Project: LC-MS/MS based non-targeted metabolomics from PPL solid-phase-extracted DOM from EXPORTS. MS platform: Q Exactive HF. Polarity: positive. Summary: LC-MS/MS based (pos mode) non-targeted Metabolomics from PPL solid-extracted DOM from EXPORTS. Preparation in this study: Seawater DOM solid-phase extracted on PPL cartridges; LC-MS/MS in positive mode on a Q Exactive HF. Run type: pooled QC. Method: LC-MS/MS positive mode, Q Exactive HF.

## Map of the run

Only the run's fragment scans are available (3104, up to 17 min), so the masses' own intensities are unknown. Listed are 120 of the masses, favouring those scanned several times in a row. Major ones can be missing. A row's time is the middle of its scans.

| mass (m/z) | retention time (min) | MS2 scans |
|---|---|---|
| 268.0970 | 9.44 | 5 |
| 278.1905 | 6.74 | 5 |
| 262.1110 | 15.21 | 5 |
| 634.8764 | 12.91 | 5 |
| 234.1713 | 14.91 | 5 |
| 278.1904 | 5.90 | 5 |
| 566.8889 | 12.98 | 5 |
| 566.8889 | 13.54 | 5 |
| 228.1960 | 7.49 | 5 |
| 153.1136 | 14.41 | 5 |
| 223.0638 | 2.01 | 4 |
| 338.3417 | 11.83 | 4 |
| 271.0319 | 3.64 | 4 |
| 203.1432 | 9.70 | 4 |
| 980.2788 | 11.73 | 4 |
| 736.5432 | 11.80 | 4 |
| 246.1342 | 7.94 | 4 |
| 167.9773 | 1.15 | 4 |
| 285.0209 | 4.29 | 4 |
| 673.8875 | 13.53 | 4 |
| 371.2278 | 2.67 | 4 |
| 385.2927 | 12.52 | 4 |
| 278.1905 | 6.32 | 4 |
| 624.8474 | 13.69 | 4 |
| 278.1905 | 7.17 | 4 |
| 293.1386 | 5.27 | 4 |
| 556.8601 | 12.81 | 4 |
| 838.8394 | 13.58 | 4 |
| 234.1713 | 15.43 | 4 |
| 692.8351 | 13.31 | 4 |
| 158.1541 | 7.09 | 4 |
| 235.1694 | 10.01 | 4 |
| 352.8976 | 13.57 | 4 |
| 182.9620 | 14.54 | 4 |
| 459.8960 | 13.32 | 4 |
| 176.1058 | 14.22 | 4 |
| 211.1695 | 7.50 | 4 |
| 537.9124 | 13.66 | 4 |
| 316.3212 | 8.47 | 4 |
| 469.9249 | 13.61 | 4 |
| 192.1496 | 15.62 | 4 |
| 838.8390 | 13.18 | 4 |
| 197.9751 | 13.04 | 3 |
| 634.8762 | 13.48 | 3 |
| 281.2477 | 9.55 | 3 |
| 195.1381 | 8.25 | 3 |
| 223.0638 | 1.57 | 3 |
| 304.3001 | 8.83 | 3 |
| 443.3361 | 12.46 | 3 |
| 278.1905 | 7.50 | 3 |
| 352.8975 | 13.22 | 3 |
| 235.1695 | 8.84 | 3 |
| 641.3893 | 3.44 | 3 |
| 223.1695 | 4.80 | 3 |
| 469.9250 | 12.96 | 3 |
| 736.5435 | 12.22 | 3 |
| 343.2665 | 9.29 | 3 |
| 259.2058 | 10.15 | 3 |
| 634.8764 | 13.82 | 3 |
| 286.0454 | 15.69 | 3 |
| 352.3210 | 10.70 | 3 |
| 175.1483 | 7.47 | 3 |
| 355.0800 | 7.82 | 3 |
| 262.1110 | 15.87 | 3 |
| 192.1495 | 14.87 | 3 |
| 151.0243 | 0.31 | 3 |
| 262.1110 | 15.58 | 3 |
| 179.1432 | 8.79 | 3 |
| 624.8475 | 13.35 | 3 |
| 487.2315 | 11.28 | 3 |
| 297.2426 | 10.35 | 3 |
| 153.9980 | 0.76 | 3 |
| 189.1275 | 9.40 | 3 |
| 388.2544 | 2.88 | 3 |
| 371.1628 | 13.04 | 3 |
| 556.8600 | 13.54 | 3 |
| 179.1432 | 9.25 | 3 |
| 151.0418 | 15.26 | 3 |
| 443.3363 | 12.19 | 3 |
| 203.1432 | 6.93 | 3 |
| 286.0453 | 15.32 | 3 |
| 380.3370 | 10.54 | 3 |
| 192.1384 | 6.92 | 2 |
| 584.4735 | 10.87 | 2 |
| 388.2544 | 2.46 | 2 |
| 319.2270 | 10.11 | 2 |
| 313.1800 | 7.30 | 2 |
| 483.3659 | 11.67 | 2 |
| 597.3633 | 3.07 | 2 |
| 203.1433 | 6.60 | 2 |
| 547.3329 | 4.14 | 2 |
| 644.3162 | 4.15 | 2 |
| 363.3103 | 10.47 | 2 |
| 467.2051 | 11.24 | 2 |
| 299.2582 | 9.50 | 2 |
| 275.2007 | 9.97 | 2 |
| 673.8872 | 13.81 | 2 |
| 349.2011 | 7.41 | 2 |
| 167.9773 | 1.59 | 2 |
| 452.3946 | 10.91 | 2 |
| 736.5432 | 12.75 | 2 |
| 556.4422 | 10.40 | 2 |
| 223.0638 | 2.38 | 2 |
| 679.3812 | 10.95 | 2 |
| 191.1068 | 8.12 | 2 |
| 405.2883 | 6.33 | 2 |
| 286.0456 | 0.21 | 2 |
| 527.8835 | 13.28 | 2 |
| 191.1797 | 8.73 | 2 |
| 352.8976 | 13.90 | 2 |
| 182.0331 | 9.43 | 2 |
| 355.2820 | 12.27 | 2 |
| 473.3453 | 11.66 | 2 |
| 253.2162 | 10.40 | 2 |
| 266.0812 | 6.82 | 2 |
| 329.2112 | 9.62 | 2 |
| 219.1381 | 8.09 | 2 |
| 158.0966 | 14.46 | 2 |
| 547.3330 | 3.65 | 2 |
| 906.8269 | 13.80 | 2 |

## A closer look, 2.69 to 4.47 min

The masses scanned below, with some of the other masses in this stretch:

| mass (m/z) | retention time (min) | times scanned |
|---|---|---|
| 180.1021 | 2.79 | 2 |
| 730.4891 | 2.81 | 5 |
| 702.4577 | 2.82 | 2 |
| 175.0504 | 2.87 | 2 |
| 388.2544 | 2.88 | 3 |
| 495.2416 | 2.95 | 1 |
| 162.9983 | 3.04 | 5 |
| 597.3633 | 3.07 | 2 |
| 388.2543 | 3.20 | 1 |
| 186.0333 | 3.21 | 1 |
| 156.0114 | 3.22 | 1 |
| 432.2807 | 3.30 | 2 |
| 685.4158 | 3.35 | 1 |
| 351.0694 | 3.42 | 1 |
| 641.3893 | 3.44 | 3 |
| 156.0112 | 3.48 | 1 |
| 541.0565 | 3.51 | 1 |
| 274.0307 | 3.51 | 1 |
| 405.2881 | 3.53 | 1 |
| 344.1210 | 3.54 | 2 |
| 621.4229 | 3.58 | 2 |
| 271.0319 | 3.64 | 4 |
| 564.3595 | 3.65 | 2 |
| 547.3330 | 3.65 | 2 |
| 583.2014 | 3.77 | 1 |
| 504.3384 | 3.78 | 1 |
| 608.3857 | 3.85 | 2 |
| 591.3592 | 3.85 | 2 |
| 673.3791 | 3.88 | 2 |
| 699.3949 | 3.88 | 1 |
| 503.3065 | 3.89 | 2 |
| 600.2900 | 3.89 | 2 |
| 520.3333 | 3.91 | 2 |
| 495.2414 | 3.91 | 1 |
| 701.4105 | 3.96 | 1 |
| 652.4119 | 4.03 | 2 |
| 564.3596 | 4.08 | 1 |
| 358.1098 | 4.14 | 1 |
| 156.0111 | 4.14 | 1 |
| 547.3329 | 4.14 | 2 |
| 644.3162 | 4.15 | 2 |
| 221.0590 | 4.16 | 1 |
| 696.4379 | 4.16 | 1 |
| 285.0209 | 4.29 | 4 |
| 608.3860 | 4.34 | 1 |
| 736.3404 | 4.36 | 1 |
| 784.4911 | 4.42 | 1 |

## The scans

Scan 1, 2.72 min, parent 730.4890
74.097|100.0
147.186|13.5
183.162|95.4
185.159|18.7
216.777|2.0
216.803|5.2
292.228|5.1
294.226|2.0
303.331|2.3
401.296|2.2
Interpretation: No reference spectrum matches. Formula candidates: C42H68NO9+, score 0.47. By mass alone: 74.097 C4H12N+.

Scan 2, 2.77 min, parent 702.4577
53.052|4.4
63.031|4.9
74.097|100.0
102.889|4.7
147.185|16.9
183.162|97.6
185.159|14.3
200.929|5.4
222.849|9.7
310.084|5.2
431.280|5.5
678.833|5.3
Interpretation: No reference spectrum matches. Formula candidates: C40H64NO9+, score 0.46. By mass alone: 74.097 C4H12N+.

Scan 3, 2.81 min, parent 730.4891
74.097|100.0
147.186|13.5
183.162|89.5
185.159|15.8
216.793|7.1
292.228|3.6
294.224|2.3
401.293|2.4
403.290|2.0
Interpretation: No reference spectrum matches. Formula candidates: C42H68NO9+, score 0.56. If right, neutral C42H67NO9, [M+H]+. By mass alone: 74.097 C4H12N+.

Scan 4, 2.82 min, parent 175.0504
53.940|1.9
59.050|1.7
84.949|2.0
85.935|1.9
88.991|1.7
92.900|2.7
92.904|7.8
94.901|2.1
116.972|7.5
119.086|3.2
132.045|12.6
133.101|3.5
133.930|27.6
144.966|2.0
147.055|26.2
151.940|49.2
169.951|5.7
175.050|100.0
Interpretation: Tentative composition C9H7N2O2+.

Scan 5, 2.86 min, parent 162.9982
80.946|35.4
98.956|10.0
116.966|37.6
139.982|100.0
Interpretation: Reads as inorganic or metal-containing ion. Confidence 0.80.

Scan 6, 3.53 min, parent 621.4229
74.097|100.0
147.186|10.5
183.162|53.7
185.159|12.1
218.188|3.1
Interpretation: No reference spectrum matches. Formula candidates: C33H57N4O7+, score 0.11. By mass alone: 74.097 C4H12N+.

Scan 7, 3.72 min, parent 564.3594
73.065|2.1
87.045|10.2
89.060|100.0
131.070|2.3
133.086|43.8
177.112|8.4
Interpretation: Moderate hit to dodecaethylene glycol, OCCOCCOCCOCCOCCOCCOCCOCCOCCOCCOCCOCCO; C24H50O13 as [M+NH4]+. The formula is firmer than the structure.
Peaks:
- 73.065 C4H9O+
- 87.045 C4H7O2+
- 89.060 C4H9O2+
- 131.070 C6H11O3+
- 133.086 C6H13O3+
- 177.112 C8H17O4+

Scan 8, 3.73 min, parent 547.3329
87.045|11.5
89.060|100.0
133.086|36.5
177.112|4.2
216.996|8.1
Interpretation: Appears at about the same time as scan 7, and the two masses fit one molecule, C24H50O13, as [M+NH4]+ there and [M+H]+ here. Likely dodecaethylene glycol, OCCOCCOCCOCCOCCOCCOCCOCCOCCOCCOCCOCCO (C24H50O13, [M+H]+). Confidence 0.84.
Peaks:
- 87.045 C4H7O2+
- 89.060 C4H9O2+
- 133.086 C6H13O3+
- 177.112 C8H17O4+
Structure candidates for C24H50O13 [M+H]+, most likely first:
- dodecaethylene glycol, OCCOCCOCCOCCOCCOCCOCCOCCOCCOCCOCCOCCO 0.84
- other 0.16

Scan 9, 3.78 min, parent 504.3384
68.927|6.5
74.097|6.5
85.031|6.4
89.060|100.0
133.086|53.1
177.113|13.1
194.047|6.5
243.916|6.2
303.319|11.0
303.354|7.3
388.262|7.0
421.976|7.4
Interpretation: Tentatively CCOCCOCCOCCOCCOCCOCCOCCOCCOCCOCCO (C22H46O11, [M+NH4]+). Confidence 0.59. Likely class: Organooxygen compounds.
Peaks:
- 89.060 C4H9O2+
- 133.086 C6H13O3+
- 177.113 C8H17O4+
Structure candidates for C22H46O11 [M+NH4]+, most likely first:
- CCOCCOCCOCCOCCOCCOCCOCCOCCOCCOCCO 0.59
- OCCOCCOCCOCCOCCCCOCCOCCOCCOCCOCCO 0.03
- other 0.38

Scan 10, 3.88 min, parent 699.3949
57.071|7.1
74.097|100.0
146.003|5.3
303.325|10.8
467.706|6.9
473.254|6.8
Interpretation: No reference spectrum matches. Formula: undetermined. By mass alone: 74.097 C4H12N+.

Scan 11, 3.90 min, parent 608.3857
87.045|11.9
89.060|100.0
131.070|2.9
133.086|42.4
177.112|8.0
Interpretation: Level 3: C26H54O14 | [M+NH4]+ | HO-PEG13-OH or isomer | OCCOCCOCCOCCOCCOCCOCCOCCOCCOCCOCCOCCOCCO.
Peaks:
- 87.045 C4H7O2+
- 89.060 C4H9O2+
- 133.086 C6H13O3+
- 177.112 C8H17O4+

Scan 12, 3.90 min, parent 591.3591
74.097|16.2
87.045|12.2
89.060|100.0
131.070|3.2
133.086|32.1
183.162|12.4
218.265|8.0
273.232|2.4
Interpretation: Comes out with scan 11, and the two masses fit one molecule, C26H54O14, as [M+NH4]+ there and [M+H]+ here. C26H54O14, seen as [M+H]+; assigned to HO-PEG13-OH, OCCOCCOCCOCCOCCOCCOCCOCCOCCOCCOCCOCCOCCO. Confidence 0.94.
Peaks:
- 87.045 C4H7O2+
- 89.060 C4H9O2+
- 133.086 C6H13O3+
Structure candidates for C26H54O14 [M+H]+, most likely first:
- HO-PEG13-OH, OCCOCCOCCOCCOCCOCCOCCOCCOCCOCCOCCOCCOCCO 0.94
- other 0.06

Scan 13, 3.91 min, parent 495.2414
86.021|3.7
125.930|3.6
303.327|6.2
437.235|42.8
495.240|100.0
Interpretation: Tentative composition C20H40NaO12+.

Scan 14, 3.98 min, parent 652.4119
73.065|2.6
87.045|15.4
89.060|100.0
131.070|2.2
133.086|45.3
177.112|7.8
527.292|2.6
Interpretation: C28H58O15, [M+NH4]+: HO-PEG14-OH or an isomer (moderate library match). OCCOCCOCCOCCOCCOCCOCCOCCOCCOCCOCCOCCOCCOCCO.
Peaks:
- 73.065 C4H9O+
- 87.045 C4H7O2+
- 89.060 C4H9O2+
- 131.070 C6H11O3+
- 133.086 C6H13O3+
- 177.112 C8H17O4+

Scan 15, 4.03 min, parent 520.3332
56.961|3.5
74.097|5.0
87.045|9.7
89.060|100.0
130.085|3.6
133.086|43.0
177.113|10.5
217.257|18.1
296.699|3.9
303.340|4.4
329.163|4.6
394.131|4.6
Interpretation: C22H46O12, seen as [M+NH4]+; assigned to undecaethylene glycol, OCCOCCOCCOCCOCCOCCOCCOCCOCCOCCOCCO. Confidence 0.93.
Peaks:
- 87.045 C4H7O2+
- 89.060 C4H9O2+
- 133.086 C6H13O3+
- 177.113 C8H17O4+
Structure candidates for C22H46O12 [M+NH4]+, most likely first:
- undecaethylene glycol, OCCOCCOCCOCCOCCOCCOCCOCCOCCOCCOCCO 0.93
- other 0.07

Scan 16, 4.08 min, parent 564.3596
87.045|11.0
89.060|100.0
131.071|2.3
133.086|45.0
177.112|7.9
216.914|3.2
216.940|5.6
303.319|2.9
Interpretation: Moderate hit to dodecaethylene glycol, O(CCOCCOCCOCCOCCO)CCOCCOCCOCCOCCOCCOCCO; C24H50O13 as [M+NH4]+. The formula is firmer than the structure.
Peaks:
- 87.045 C4H7O2+
- 89.060 C4H9O2+
- 131.071 C6H11O3+
- 133.086 C6H13O3+

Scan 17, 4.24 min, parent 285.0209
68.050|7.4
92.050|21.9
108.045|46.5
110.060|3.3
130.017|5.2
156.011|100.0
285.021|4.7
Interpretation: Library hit: Sulfachloropyridazine; C10H9ClN4O2S; [M+H]+; c1(NS(=O)(=O)c2ccc(N)cc2)ccc(Cl)nn1.
Peaks:
- 68.050 C4H6N+
- 92.050 C6H6N+
- 108.045 C6H6NO+
- 110.060 C6H8NO+
- 130.017 C4H5ClN3+
- 156.011 C6H6NO2S+
- 285.021 C10H10ClN4O2S+ precursor

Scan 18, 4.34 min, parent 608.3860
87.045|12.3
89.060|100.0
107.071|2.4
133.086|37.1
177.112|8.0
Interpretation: C26H54O14, seen as [M+NH4]+; assigned to HO-PEG13-OH, OCCOCCOCCOCCOCCOCCOCCOCCOCCOCCOCCOCCOCCO. Confidence 0.97.
Peaks:
- 87.045 C4H7O2+
- 89.060 C4H9O2+
- 133.086 C6H13O3+
- 177.112 C8H17O4+
Structure candidates for C26H54O14 [M+NH4]+, most likely first:
- HO-PEG13-OH, OCCOCCOCCOCCOCCOCCOCCOCCOCCOCCOCCOCCOCCO 0.97
- other 0.03

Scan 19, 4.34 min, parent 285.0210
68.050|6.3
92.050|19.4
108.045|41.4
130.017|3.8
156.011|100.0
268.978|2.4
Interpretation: Neutral formula C10H9ClN4O2S ([M+H]+); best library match Sulfachloropyridazine, SMILES Nc1ccc(S(=O)(=O)Nc2ccc(Cl)nn2)cc1.
Peaks:
- 68.050 C4H6N+
- 92.050 C6H6N+
- 108.045 C6H6NO+
- 130.017 C4H5ClN3+
- 156.011 C6H6NO2S+

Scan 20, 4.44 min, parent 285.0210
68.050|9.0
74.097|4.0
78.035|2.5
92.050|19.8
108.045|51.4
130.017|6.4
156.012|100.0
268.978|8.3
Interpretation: C10H9ClN4O2S, seen as [M+H]+. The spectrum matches Sulfachloropyridazine, Nc1ccc(S(=O)(=O)Nc2ccc(Cl)nn2)cc1 (MSI level 2).
Peaks:
- 68.050 C4H6N+
- 92.050 C6H6N+
- 108.045 C6H6NO+
- 130.017 C4H5ClN3+
- 156.012 C6H6NO2S+

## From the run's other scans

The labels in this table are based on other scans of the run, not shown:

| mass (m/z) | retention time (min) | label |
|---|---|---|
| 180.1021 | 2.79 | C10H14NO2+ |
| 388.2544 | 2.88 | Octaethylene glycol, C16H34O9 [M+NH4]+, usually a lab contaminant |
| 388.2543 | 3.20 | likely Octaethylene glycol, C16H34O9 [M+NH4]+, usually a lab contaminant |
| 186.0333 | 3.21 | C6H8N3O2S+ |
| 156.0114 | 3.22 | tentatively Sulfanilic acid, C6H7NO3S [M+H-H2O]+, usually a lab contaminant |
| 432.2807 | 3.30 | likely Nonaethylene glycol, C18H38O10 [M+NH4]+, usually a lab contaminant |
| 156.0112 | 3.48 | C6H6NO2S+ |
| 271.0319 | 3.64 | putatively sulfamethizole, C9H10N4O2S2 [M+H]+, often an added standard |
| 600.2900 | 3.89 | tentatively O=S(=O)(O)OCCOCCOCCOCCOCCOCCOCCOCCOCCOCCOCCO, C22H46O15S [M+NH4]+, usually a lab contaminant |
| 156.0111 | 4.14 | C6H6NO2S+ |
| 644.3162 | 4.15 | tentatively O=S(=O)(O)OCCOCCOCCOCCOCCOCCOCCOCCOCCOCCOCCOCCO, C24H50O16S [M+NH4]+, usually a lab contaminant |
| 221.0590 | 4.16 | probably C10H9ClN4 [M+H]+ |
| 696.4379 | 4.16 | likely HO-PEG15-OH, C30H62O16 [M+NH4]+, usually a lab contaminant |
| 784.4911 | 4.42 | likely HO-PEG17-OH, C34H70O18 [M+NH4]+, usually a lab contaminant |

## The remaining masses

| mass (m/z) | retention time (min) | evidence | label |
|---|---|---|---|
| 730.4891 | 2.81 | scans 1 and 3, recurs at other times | unlabelled (perhaps background, or a peak's tail) |
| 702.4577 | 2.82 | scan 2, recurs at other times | unlabelled (perhaps background, or a peak's tail) |
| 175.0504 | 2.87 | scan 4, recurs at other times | tentatively C9H7N2O2+ (perhaps background, or a peak's tail) |
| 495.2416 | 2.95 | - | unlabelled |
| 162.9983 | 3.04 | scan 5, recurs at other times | probably an inorganic or metal-containing ion (perhaps background, or a peak's tail) |
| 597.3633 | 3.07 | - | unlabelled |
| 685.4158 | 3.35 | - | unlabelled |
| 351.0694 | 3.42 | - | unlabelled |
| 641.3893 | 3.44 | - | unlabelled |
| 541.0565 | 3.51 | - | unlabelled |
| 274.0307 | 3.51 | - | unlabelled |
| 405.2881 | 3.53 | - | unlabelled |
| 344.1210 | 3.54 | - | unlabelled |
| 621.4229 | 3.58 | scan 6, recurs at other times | unlabelled (perhaps background, or a peak's tail) |
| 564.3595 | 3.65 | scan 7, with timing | probably [M+NH4]+ of the molecule that gives 547.3330 (likely dodecaethylene glycol), usually a lab contaminant |
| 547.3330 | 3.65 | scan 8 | likely dodecaethylene glycol, C24H50O13 [M+H]+, usually a lab contaminant |
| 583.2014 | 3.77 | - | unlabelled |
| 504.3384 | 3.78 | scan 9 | tentatively CCOCCOCCOCCOCCOCCOCCOCCOCCOCCOCCO, C22H46O11 [M+NH4]+, usually a lab contaminant |
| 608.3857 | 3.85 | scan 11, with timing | probably [M+NH4]+ of the molecule that gives 591.3592 (HO-PEG13-OH), usually a lab contaminant |
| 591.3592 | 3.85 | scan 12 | HO-PEG13-OH, C26H54O14 [M+H]+, usually a lab contaminant |
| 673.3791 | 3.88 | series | likely an ethoxylated polymer, one of a series with steps of C2H4O |
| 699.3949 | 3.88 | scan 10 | unlabelled |
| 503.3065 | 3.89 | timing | probably [M+H]+ of the molecule that gives 520.3333 (undecaethylene glycol), usually a lab contaminant |
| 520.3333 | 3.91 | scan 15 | undecaethylene glycol, C22H46O12 [M+NH4]+, usually a lab contaminant |
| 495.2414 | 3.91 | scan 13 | tentatively C20H40NaO12+ |
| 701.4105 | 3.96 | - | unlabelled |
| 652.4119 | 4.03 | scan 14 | tentatively HO-PEG14-OH or an isomer, C28H58O15 [M+NH4]+, usually a lab contaminant |
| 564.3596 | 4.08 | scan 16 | tentatively dodecaethylene glycol or an isomer, C24H50O13 [M+NH4]+, usually a lab contaminant |
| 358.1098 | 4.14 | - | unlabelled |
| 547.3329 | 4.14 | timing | probably [M+H]+ of the molecule that gives 564.3596 (tentatively dodecaethylene glycol or an isomer), usually a lab contaminant |
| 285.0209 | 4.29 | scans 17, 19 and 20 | putatively Sulfachloropyridazine, C10H9ClN4O2S [M+H]+, often an added standard |
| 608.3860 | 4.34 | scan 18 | HO-PEG13-OH, C26H54O14 [M+NH4]+, usually a lab contaminant |
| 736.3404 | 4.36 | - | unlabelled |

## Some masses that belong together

- At 3.65 min, 2 masses probably come from one molecule, likely dodecaethylene glycol (C24H50O13), usually a lab contaminant: 547.3330 [M+H]+ and 564.3595 [M+NH4]+.
- At 3.85 min, 2 masses probably come from one molecule, HO-PEG13-OH (C26H54O14), usually a lab contaminant: 591.3592 [M+H]+ and 608.3857 [M+NH4]+.
- At 3.91 min, 2 masses probably come from one molecule, undecaethylene glycol (C22H46O12), usually a lab contaminant: 520.3333 [M+NH4]+ and 503.3065 [M+H]+.
- At 4.08 min, 2 masses probably come from one molecule, tentatively dodecaethylene glycol or an isomer (C24H50O13), usually a lab contaminant: 564.3596 [M+NH4]+ and 547.3329 [M+H]+.